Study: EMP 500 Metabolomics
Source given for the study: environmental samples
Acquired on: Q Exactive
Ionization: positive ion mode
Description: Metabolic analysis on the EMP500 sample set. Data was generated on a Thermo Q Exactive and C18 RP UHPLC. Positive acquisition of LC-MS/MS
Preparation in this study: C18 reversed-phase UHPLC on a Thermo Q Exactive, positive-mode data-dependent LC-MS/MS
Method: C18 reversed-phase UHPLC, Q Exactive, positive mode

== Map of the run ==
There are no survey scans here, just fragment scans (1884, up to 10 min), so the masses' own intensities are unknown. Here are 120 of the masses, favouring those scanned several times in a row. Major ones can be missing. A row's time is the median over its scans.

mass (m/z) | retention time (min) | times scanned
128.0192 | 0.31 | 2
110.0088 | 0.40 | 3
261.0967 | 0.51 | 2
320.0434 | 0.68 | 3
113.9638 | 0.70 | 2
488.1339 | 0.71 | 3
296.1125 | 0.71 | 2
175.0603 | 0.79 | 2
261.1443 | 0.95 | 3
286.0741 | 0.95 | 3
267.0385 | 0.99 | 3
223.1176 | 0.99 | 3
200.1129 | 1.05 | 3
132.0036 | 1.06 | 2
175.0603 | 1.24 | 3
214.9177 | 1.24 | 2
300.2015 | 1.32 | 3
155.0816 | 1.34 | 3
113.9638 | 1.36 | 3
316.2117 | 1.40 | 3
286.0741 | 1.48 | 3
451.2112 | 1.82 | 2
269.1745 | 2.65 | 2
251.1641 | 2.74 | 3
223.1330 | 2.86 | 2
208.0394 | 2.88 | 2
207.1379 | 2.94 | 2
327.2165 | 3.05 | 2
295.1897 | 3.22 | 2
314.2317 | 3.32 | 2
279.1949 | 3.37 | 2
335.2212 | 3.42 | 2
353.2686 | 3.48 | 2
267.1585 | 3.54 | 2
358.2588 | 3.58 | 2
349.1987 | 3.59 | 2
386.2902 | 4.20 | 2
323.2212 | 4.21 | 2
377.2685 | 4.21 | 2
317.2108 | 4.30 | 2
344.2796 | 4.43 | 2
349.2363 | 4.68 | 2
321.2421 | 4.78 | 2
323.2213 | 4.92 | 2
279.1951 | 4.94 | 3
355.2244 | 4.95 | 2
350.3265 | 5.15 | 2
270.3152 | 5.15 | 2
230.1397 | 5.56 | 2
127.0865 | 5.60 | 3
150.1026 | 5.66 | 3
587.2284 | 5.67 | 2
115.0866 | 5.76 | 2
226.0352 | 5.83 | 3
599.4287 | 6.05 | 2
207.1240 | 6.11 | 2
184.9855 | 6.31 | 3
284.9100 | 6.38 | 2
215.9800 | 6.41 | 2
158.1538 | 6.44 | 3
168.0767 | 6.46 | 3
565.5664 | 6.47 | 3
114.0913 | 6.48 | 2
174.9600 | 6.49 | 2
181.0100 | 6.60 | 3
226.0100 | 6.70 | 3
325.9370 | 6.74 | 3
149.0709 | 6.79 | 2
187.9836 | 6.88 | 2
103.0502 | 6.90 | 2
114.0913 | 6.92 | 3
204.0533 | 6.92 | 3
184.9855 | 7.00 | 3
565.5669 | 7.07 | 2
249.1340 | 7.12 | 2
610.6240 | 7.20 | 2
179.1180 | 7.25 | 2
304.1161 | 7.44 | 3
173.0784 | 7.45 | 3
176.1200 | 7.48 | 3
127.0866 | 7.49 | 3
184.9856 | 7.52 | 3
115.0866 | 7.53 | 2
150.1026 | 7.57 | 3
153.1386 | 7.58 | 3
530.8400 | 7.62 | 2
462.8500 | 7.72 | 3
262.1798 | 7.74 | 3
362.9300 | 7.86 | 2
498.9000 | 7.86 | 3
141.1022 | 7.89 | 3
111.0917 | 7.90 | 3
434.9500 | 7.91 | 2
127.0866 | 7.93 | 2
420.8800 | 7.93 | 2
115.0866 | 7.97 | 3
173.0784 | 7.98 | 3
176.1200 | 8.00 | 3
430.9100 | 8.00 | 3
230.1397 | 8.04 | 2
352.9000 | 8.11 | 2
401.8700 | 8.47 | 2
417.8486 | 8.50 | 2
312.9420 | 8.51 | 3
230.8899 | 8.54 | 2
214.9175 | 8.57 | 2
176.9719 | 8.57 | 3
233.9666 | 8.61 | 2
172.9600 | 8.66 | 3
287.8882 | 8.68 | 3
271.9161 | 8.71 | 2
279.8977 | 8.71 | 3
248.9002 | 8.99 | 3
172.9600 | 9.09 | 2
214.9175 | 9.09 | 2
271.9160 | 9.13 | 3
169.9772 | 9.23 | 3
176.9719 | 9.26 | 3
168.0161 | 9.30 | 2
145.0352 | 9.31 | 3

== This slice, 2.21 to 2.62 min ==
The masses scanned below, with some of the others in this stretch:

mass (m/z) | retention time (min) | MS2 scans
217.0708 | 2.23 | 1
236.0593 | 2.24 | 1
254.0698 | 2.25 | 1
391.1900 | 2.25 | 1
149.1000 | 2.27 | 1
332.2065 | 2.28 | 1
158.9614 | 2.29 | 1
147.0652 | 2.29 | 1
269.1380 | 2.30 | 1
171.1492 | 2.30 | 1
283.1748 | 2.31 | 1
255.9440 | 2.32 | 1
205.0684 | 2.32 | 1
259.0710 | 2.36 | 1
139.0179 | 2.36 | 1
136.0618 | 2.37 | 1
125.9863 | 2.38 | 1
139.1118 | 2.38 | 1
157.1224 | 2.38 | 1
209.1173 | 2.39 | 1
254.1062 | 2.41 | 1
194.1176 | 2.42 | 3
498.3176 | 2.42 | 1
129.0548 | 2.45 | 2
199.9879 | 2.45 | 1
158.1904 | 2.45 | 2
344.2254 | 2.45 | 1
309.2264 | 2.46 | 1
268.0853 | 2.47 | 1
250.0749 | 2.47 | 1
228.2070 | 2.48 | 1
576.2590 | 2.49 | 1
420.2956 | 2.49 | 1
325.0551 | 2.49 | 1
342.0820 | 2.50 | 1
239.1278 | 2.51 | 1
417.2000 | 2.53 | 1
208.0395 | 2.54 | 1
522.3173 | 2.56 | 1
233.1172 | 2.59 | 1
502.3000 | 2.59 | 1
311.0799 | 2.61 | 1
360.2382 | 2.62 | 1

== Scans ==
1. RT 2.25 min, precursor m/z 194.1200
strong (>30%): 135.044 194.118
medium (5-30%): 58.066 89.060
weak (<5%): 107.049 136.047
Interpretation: Likely formula C11H15NO2 ([M+H]+, ion C11H16NO2+).
Peak formulas, by exact mass:
- 58.066 C3H8N+
- 107.049 C7H7O+ loss of C4H9NO
- 135.044 C8H7O2+ loss of C3H9N
- 194.118 precursor
Candidates for C11H15NO2 [M+H]+, with the chance of each:
- Butyl 4-aminobenzoate, CCCCOC(=O)c1ccc(N)cc1 20%
- pentyl pyridine-4-carboxylate, CCCCCOC(=O)c1ccncc1 4%
- not listed 76%

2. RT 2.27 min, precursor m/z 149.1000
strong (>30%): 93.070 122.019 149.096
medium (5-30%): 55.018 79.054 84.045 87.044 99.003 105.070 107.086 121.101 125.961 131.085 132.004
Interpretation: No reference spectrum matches. No formula scored well.

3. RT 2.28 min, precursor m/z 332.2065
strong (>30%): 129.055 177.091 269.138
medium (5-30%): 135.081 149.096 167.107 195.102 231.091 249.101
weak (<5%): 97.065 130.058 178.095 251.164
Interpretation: Tentative composition C16H30NO6+. A better scan would help confirm this.
Peak formulas, by exact mass:
- 129.055 C6H9O3+
- 135.081 C9H11O+
- 149.096 C10H13O+
- 167.107 C10H15O2+
- 177.091 C11H13O2+
- 269.138 C14H21O5+

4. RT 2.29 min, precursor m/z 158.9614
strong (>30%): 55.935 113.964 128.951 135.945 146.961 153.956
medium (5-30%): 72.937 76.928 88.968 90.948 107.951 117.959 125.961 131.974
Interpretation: Likely salt cluster ion.

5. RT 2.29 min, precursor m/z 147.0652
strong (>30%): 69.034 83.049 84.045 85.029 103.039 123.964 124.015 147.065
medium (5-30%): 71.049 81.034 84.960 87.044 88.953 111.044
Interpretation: Ion formula C6H11O4+; adduct and structure open.
Peak formulas, by exact mass:
- 69.034 C4H5O+ loss of C2H6O3
- 71.049 C4H7O+ loss of C2H4O3
- 81.034 C5H5O+
- 83.049 C5H7O+ loss of CH2O2 + H2O
- 85.029 C4H5O2+ loss of C2H6O2
- 87.044 C4H7O2+ loss of C2H4O2
- 103.039 C4H7O3+ loss of C2H4O
- 111.044 C6H7O2+ loss of 2 H2O
- 147.065 precursor
Candidates, with the chance of each:
- Isosorbide, OC1COC2C(O)COC12 as [M+H]+ 21%
- 1,5-anhydro-glucitol, OCC1OCC(O)C(O)C1O as [M+H-H2O]+ 8%
- Arabino-2-deoxyhexose, OCC1OC(O)CC(O)C1O as [M+H-H2O]+ 7%
- 2-[(1R)-1,2-dihydroxyethyl]oxolane-3,4-diol, OCC(O)C1OCC(O)C1O as [M+H-H2O]+ 5%
- 5-[(1R)-1,2-dihydroxyethyl]oxolane-2,4-diol, OCC(O)C1OC(O)CC1O as [M+H-H2O]+ 3%
- not listed 56%

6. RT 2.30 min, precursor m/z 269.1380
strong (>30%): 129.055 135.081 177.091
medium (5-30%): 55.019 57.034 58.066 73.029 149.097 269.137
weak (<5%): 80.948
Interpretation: Likely formula C14H20O5 ([M+H]+, ion C14H21O5+). A better scan would help confirm this.
Peak formulas, by exact mass:
- 55.019 C3H3O+
- 57.034 C3H5O+
- 73.029 C3H5O2+
- 129.055 C6H9O3+
- 135.081 C9H11O+
- 149.097 C10H13O+
- 177.091 C11H13O2+ loss of C3H8O3
- 269.137 precursor
Candidates for C14H20O5 [M+H]+, with the chance of each:
- COc1cc(C(C)=CC(C)(O)C(C)O)oc(=O)c1C 16%
- not listed 84%

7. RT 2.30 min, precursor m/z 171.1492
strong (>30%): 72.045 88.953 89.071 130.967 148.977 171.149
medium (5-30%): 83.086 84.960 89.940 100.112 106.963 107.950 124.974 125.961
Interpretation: Likely formula C9H18N2O ([M+H]+, ion C9H19N2O+). Much of the strong signal is not assigned to this ion.

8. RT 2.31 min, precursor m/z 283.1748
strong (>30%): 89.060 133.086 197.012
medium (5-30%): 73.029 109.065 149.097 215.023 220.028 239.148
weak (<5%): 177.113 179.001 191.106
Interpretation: Tentatively Hexaethylene glycol, OCCOCCOCCOCCOCCOCCO or a related isomer (C12H26O7, [M+H]+). Likely class: Organooxygen compounds.
Peak formulas, by exact mass:
- 73.029 C3H5O2+
- 89.060 C4H9O2+
- 109.065 C7H9O+
- 133.086 C6H13O3+
- 149.097 C10H13O+
- 177.113 C8H17O4+
- 239.148 C10H23O6+ loss of C2H4O
Candidates for C12H26O7 [M+H]+, with the chance of each:
- Hexaethylene glycol, OCCOCCOCCOCCOCCOCCO 47%
- not listed 53%

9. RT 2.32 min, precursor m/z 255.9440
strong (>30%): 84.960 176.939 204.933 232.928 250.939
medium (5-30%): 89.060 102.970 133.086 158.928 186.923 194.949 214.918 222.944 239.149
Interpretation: Likely inorganic or metal-containing ion.

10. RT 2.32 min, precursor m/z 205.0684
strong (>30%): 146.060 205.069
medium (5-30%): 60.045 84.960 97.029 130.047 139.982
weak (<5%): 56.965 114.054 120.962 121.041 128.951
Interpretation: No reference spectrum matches. No formula scored well. By mass alone: 60.045 C2H6NO+.

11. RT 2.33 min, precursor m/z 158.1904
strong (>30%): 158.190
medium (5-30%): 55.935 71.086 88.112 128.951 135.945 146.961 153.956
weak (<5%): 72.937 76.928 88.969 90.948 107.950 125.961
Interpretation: Ion formula C10H24N+; adduct and structure open.

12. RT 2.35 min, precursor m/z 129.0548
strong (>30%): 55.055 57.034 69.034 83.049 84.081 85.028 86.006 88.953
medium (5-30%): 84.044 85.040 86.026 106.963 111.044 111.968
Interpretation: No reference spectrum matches. No formula scored well. Mass differences fit H2O to 111.044, CH2O2 to 83.049, C2H4O2 to 69.034, C2H2O3 to 55.055. By mass alone: 85.040 C3H5N2O+, 85.028 C4H5O2+, 84.044 C4H6NO+, 69.034 C4H5O+, 57.034 C3H5O+, 55.055 C4H7+. Often a marker: 84.044 (glutamate or glutamine fragment); isomers are possible.

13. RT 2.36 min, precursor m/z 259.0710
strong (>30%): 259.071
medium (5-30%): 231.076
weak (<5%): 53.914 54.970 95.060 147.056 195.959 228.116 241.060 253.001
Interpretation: Tentative composition C13H11N2O4+.
Peak formulas, by exact mass:
- 95.060 C5H7N2+
- 147.056 C8H7N2O+
- 231.076 C12H11N2O3+ loss of CO
- 241.060 C13H9N2O3+ loss of H2O
- 259.071 precursor
Candidates for C13H10N2O4 [M+H]+, with the chance of each:
- Cn1ccnc1C=C1Oc2c(ccc(O)c2O)C1=O 14%
- 2-(4-methoxycarbonyl-2-pyridinyl)pyridine-4-carboxylic acid, COC(=O)c1ccnc(-c2cc(C(=O)O)ccn2)c1 8%
- not listed 78%

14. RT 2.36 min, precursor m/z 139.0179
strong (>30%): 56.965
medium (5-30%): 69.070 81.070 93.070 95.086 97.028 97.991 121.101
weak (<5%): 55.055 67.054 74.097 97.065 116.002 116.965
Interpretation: Reads as calcium adduct ion (CaC4H7N2O+).

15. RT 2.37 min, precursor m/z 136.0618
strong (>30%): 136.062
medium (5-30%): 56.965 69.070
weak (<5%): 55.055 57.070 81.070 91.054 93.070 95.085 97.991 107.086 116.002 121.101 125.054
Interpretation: Tentative composition C5H6N5+.

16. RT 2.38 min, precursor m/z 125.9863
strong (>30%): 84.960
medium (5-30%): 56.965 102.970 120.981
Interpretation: Reads as calcium adduct ion (CaC3H4NO2+).

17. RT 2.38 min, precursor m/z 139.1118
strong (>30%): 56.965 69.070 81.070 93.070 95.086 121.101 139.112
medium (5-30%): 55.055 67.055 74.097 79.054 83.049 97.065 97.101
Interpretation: Ion formula C9H15O+; adduct and structure open.
Peak formulas, by exact mass:
- 55.055 C4H7+ loss of C5H8O
- 67.055 C5H7+ loss of C4H8O
- 69.070 C5H9+ loss of C4H6O
- 79.054 C6H7+ loss of C3H8O
- 81.070 C6H9+ loss of C3H6O
- 83.049 C5H7O+ loss of C4H8
- 93.070 C7H9+ loss of C2H6O
- 95.086 C7H11+ loss of C2H4O
- 97.065 C6H9O+ loss of C3H6
- 97.101 C7H13+ loss of C2H2O
- 121.101 C9H13+ loss of H2O
- 139.112 precursor

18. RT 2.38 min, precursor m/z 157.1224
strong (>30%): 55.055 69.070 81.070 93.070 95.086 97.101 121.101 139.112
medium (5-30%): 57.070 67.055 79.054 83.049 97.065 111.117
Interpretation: Tentatively Delta-nonalactone, CCCCC1CCCC(=O)O1 or a related isomer (C9H16O2, [M+H]+). Likely class: Lactones.
Peak formulas, by exact mass:
- 55.055 C4H7+
- 57.070 C4H9+
- 67.055 C5H7+ loss of C4H10O2
- 69.070 C5H9+ loss of C4H8O2
- 79.054 C6H7+
- 81.070 C6H9+ loss of C3H8O2
- 83.049 C5H7O+ loss of C4H10O
- 93.070 C7H9+
- 95.086 C7H11+ loss of C2H6O2
- 97.065 C6H9O+ loss of C3H8O
- 97.101 C7H13+ loss of C2H4O2
- 111.117 C8H15+ loss of CH2O2
- 121.101 C9H13+ loss of 2 H2O
- 139.112 C9H15O+ loss of H2O
Candidates for C9H16O2 [M+H]+, with the chance of each:
- Delta-nonalactone, CCCCC1CCCC(=O)O1 28%
- -Nonanolactone, CCCCCC1CCC(=O)O1 14%
- 3-Methyl-4-octanolide, CCCCC1OC(=O)CC1C 5%
- 4-Hydroxynonenal, CCCCCC(O)C=CC=O 3%
- not listed 50%

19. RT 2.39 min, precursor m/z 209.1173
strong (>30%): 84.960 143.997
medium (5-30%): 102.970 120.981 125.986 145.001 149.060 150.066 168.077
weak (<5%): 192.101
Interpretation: Tentative composition C12H17O3+. A better scan would help confirm this. Much of the strong signal is not assigned to this ion.

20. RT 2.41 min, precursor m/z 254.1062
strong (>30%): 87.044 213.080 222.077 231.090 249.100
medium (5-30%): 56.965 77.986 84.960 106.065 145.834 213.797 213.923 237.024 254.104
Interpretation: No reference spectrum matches. No formula scored well. By mass alone: 106.065 C7H8N+, 87.044 C4H7O2+.

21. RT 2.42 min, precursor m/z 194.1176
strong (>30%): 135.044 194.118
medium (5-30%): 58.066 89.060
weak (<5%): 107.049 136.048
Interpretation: Likely formula C11H16NO2 ([M]+, ion C11H16NO2+).
Peak formulas, by exact mass:
- 58.066 C3H8N+
- 107.049 C7H7O+ loss of C4H9NO
- 135.044 C8H7O2+ loss of C3H9N
- 194.118 precursor
Candidates for C11H16NO2 [M]+, with the chance of each:
- (4-carboxyphenyl)methyl-trimethylazanium, C[N+](C)(C)Cc1ccc(C(=O)O)cc1 57%
- (3-carboxyphenyl)methyl-trimethylazanium, C[N+](C)(C)Cc1cccc(C(=O)O)c1 6%
- not listed 37%

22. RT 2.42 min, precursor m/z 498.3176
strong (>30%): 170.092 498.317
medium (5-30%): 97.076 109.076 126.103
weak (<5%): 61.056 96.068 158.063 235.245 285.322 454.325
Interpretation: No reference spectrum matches. Candidate ion formulas, none certain: C25H44N3O7+ 0.08. By mass alone: 109.076 C6H9N2+, 97.076 C5H9N2+.

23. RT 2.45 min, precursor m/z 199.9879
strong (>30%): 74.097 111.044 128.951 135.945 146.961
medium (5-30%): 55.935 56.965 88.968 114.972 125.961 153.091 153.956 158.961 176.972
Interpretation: Likely inorganic or metal-containing ion.

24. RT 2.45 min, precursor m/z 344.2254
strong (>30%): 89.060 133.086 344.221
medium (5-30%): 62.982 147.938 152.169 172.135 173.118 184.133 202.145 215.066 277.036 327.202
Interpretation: [M+NH4]+ of C14H30O8: heptaethylene glycol, OCCOCCOCCOCCOCCOCCOCCO. Likely class: Organooxygen compounds.
Peak formulas, by exact mass:
- 89.060 C4H9O2+ (piece *CCOCCO)
- 133.086 C6H13O3+ (piece *CCOCCOCCO)
- 173.118 C9H17O3+
- 184.133 C10H18NO2+
- 327.202 C14H31O8+ loss of NH3
Candidates for C14H30O8 [M+NH4]+, with the chance of each:
- heptaethylene glycol, OCCOCCOCCOCCOCCOCCOCCO 91%
- not listed 9%

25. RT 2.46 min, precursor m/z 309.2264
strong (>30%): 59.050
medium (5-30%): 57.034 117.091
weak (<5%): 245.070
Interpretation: Likely formula C15H32O6 ([M+H]+, ion C15H33O6+).
Peak formulas, by exact mass:
- 57.034 C3H5O+
- 59.050 C3H7O+
- 117.091 C6H13O2+
Candidates for C15H32O6 [M+H]+, with the chance of each:
- PPG (5), CC(O)COC(C)COC(C)COC(C)COC(C)CO 28%
- CC(O)COCC(C)OC(C)COCC(C)OC(C)CO 8%
- CC(O)COC(C)COCC(C)OCC(C)OCC(C)O 4%
- OCCCOCCCOCCCOCCCOCCCO 3%
- not listed 57%

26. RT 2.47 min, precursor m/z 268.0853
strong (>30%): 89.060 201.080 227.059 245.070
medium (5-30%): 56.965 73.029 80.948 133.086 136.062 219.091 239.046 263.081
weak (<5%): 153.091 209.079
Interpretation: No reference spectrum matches. No formula scored well. By mass alone: 89.060 C4H9O2+, 73.029 C3H5O2+. Often a marker: 89.060 (polyethylene glycol unit); isomers are possible.

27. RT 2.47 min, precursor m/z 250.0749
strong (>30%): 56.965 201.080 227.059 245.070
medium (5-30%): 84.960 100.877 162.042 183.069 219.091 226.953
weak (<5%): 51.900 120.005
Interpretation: Reads as calcium adduct ion (CaC11H16NO3+).

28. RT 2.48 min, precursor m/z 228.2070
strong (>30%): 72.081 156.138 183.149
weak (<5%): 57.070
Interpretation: Ion formula C12H26N3O+; adduct and structure open.
Peak formulas, by exact mass:
- 57.070 C4H9+
- 72.081 C4H10N+
- 156.138 C9H18NO+ loss of C3H8N2
- 183.149 C10H19N2O+ loss of C2H7N

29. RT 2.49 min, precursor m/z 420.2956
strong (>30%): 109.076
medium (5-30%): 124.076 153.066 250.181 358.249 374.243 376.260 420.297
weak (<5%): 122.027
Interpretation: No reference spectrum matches. Candidate ion formulas, none certain: C22H38N5O3+ 0.17. By mass alone: 109.076 C6H9N2+.

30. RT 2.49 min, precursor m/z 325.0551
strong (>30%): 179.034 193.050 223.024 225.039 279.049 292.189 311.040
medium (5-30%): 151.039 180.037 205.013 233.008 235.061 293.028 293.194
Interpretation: Ion formula C14H13O9+; adduct and structure open.
Peak formulas, by exact mass:
- 151.039 C8H7O3+
- 179.034 C9H7O4+
- 193.050 C10H9O4+
- 223.024 C10H7O6+
- 225.039 C10H9O6+
- 235.061 C12H11O5+ loss of C2H2O4
- 279.049 C13H11O7+ loss of CH2O2
- 293.028 C13H9O8+ loss of CH4O
- 311.040 C13H11O9+ loss of CH2

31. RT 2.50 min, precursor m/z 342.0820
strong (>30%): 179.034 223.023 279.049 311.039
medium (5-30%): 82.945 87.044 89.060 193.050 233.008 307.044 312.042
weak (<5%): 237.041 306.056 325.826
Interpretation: Ion formula C14H16NO9+; adduct and structure open.
Peak formulas, by exact mass:
- 87.044 C4H7O2+
- 89.060 C4H9O2+
- 179.034 C9H7O4+
- 193.050 C10H9O4+
- 223.023 C10H7O6+
- 279.049 C13H11O7+ loss of CH5NO2
- 307.044 C14H11O8+ loss of H2O + NH3
- 311.039 C13H11O9+ loss of CH5N

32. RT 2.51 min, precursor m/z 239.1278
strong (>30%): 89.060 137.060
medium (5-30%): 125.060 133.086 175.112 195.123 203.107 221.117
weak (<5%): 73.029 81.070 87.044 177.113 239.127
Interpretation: Likely formula C13H18O4 ([M+H]+, ion C13H19O4+).
Peak formulas, by exact mass:
- 73.029 C3H5O2+
- 89.060 C4H9O2+
- 125.060 C7H9O2+
- 133.086 C6H13O3+
- 137.060 C8H9O2+
- 175.112 C12H15O+ loss of CH2O2 + H2O
- 203.107 C13H15O2+ loss of 2 H2O
- 221.117 C13H17O3+ loss of H2O
- 239.127 precursor

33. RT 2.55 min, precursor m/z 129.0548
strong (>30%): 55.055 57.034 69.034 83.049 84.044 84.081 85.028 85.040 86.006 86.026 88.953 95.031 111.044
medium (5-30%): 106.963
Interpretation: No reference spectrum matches. No formula scored well. Mass differences fit H2O to 111.044, CH2O2 to 83.049, C2H4O2 to 69.034, C2H2O3 to 55.055. By mass alone: 85.040 C3H5N2O+, 85.028 C4H5O2+, 84.044 C4H6NO+, 69.034 C4H5O+, 57.034 C3H5O+, 55.055 C4H7+. Often a marker: 84.044 (glutamate or glutamine fragment); isomers are possible.

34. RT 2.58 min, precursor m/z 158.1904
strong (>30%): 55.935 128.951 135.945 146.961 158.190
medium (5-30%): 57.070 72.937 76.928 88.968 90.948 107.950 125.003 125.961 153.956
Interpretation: Tentative composition C10H24N+. This spectrum alone may not be enough to confirm it. Much of the strong signal is not assigned to this ion.

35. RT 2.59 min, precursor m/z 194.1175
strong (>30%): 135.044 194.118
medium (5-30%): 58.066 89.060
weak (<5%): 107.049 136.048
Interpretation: Likely formula C11H16NO2 ([M]+, ion C11H16NO2+).
Peak formulas, by exact mass:
- 58.066 C3H8N+
- 135.044 C8H7O2+ loss of C3H9N
- 194.118 precursor
Candidates for C11H16NO2 [M]+, with the chance of each:
- (4-carboxyphenyl)methyl-trimethylazanium, C[N+](C)(C)Cc1ccc(C(=O)O)cc1 57%
- (3-carboxyphenyl)methyl-trimethylazanium, C[N+](C)(C)Cc1cccc(C(=O)O)c1 6%
- not listed 37%

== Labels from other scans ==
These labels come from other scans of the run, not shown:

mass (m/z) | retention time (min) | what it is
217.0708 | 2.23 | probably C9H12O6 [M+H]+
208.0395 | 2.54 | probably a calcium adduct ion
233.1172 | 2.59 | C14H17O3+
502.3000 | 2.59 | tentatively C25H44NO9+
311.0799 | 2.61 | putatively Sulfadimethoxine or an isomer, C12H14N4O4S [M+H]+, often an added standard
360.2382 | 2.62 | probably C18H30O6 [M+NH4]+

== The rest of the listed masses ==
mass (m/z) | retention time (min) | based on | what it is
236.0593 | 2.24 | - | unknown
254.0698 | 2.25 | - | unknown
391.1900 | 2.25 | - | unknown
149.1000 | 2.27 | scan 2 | unknown
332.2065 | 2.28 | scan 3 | tentatively C16H30NO6+
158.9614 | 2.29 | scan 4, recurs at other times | probably a salt cluster ion (perhaps background, or a peak's tail)
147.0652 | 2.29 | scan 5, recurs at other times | C6H11O4+ (perhaps background, or a peak's tail)
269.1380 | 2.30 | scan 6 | probably C14H20O5 [M+H]+
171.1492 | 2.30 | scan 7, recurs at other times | probably C9H18N2O [M+H]+ (the spectrum may be mixed) (perhaps background, or a peak's tail)
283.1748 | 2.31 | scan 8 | tentatively Hexaethylene glycol or an isomer, C12H26O7 [M+H]+, usually a lab contaminant
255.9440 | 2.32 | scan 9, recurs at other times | probably an inorganic or metal-containing ion (perhaps background, or a peak's tail)
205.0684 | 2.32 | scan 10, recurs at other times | unknown (perhaps background, or a peak's tail)
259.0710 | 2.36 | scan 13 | tentatively C13H11N2O4+
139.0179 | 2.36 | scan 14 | probably a calcium adduct ion
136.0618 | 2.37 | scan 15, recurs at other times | tentatively C5H6N5+ (perhaps background, or a peak's tail)
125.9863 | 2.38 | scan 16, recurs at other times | probably a calcium adduct ion (perhaps background, or a peak's tail)
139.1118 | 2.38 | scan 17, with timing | probably [M+H-H2O]+ of the molecule that gives 157.1224 (tentatively Delta-nonalactone or an isomer)
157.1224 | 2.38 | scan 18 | tentatively Delta-nonalactone or an isomer, C9H16O2 [M+H]+
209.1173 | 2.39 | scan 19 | tentatively C12H17O3+ (the spectrum may be mixed)
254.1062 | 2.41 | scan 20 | unknown
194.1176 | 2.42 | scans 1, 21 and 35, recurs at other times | probably C11H15NO2 [M+H]+ (perhaps background, or a peak's tail)
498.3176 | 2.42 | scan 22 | unknown
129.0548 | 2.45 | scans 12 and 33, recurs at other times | unknown (perhaps background, or a peak's tail)
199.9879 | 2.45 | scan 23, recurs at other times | probably an inorganic or metal-containing ion (perhaps background, or a peak's tail)
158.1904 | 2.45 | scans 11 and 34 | probably C10H24N+
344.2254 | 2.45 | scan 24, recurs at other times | heptaethylene glycol, C14H30O8 [M+NH4]+, usually a lab contaminant (perhaps background, or a peak's tail)
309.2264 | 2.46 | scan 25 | probably C15H32O6 [M+H]+
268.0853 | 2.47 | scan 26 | unknown
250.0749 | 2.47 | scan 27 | probably a calcium adduct ion
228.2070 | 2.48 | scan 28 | C12H26N3O+
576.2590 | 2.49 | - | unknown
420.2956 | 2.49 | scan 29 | unknown
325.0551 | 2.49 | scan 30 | C14H13O9+
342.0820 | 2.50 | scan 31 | C14H16NO9+
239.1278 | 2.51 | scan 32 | probably C13H18O4 [M+H]+
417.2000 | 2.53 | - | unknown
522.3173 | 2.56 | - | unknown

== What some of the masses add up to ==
- At 2.38 min, 2 masses probably come from one molecule, tentatively Delta-nonalactone or an isomer (C9H16O2): 157.1224 [M+H]+ and 139.1118 [M+H-H2O]+.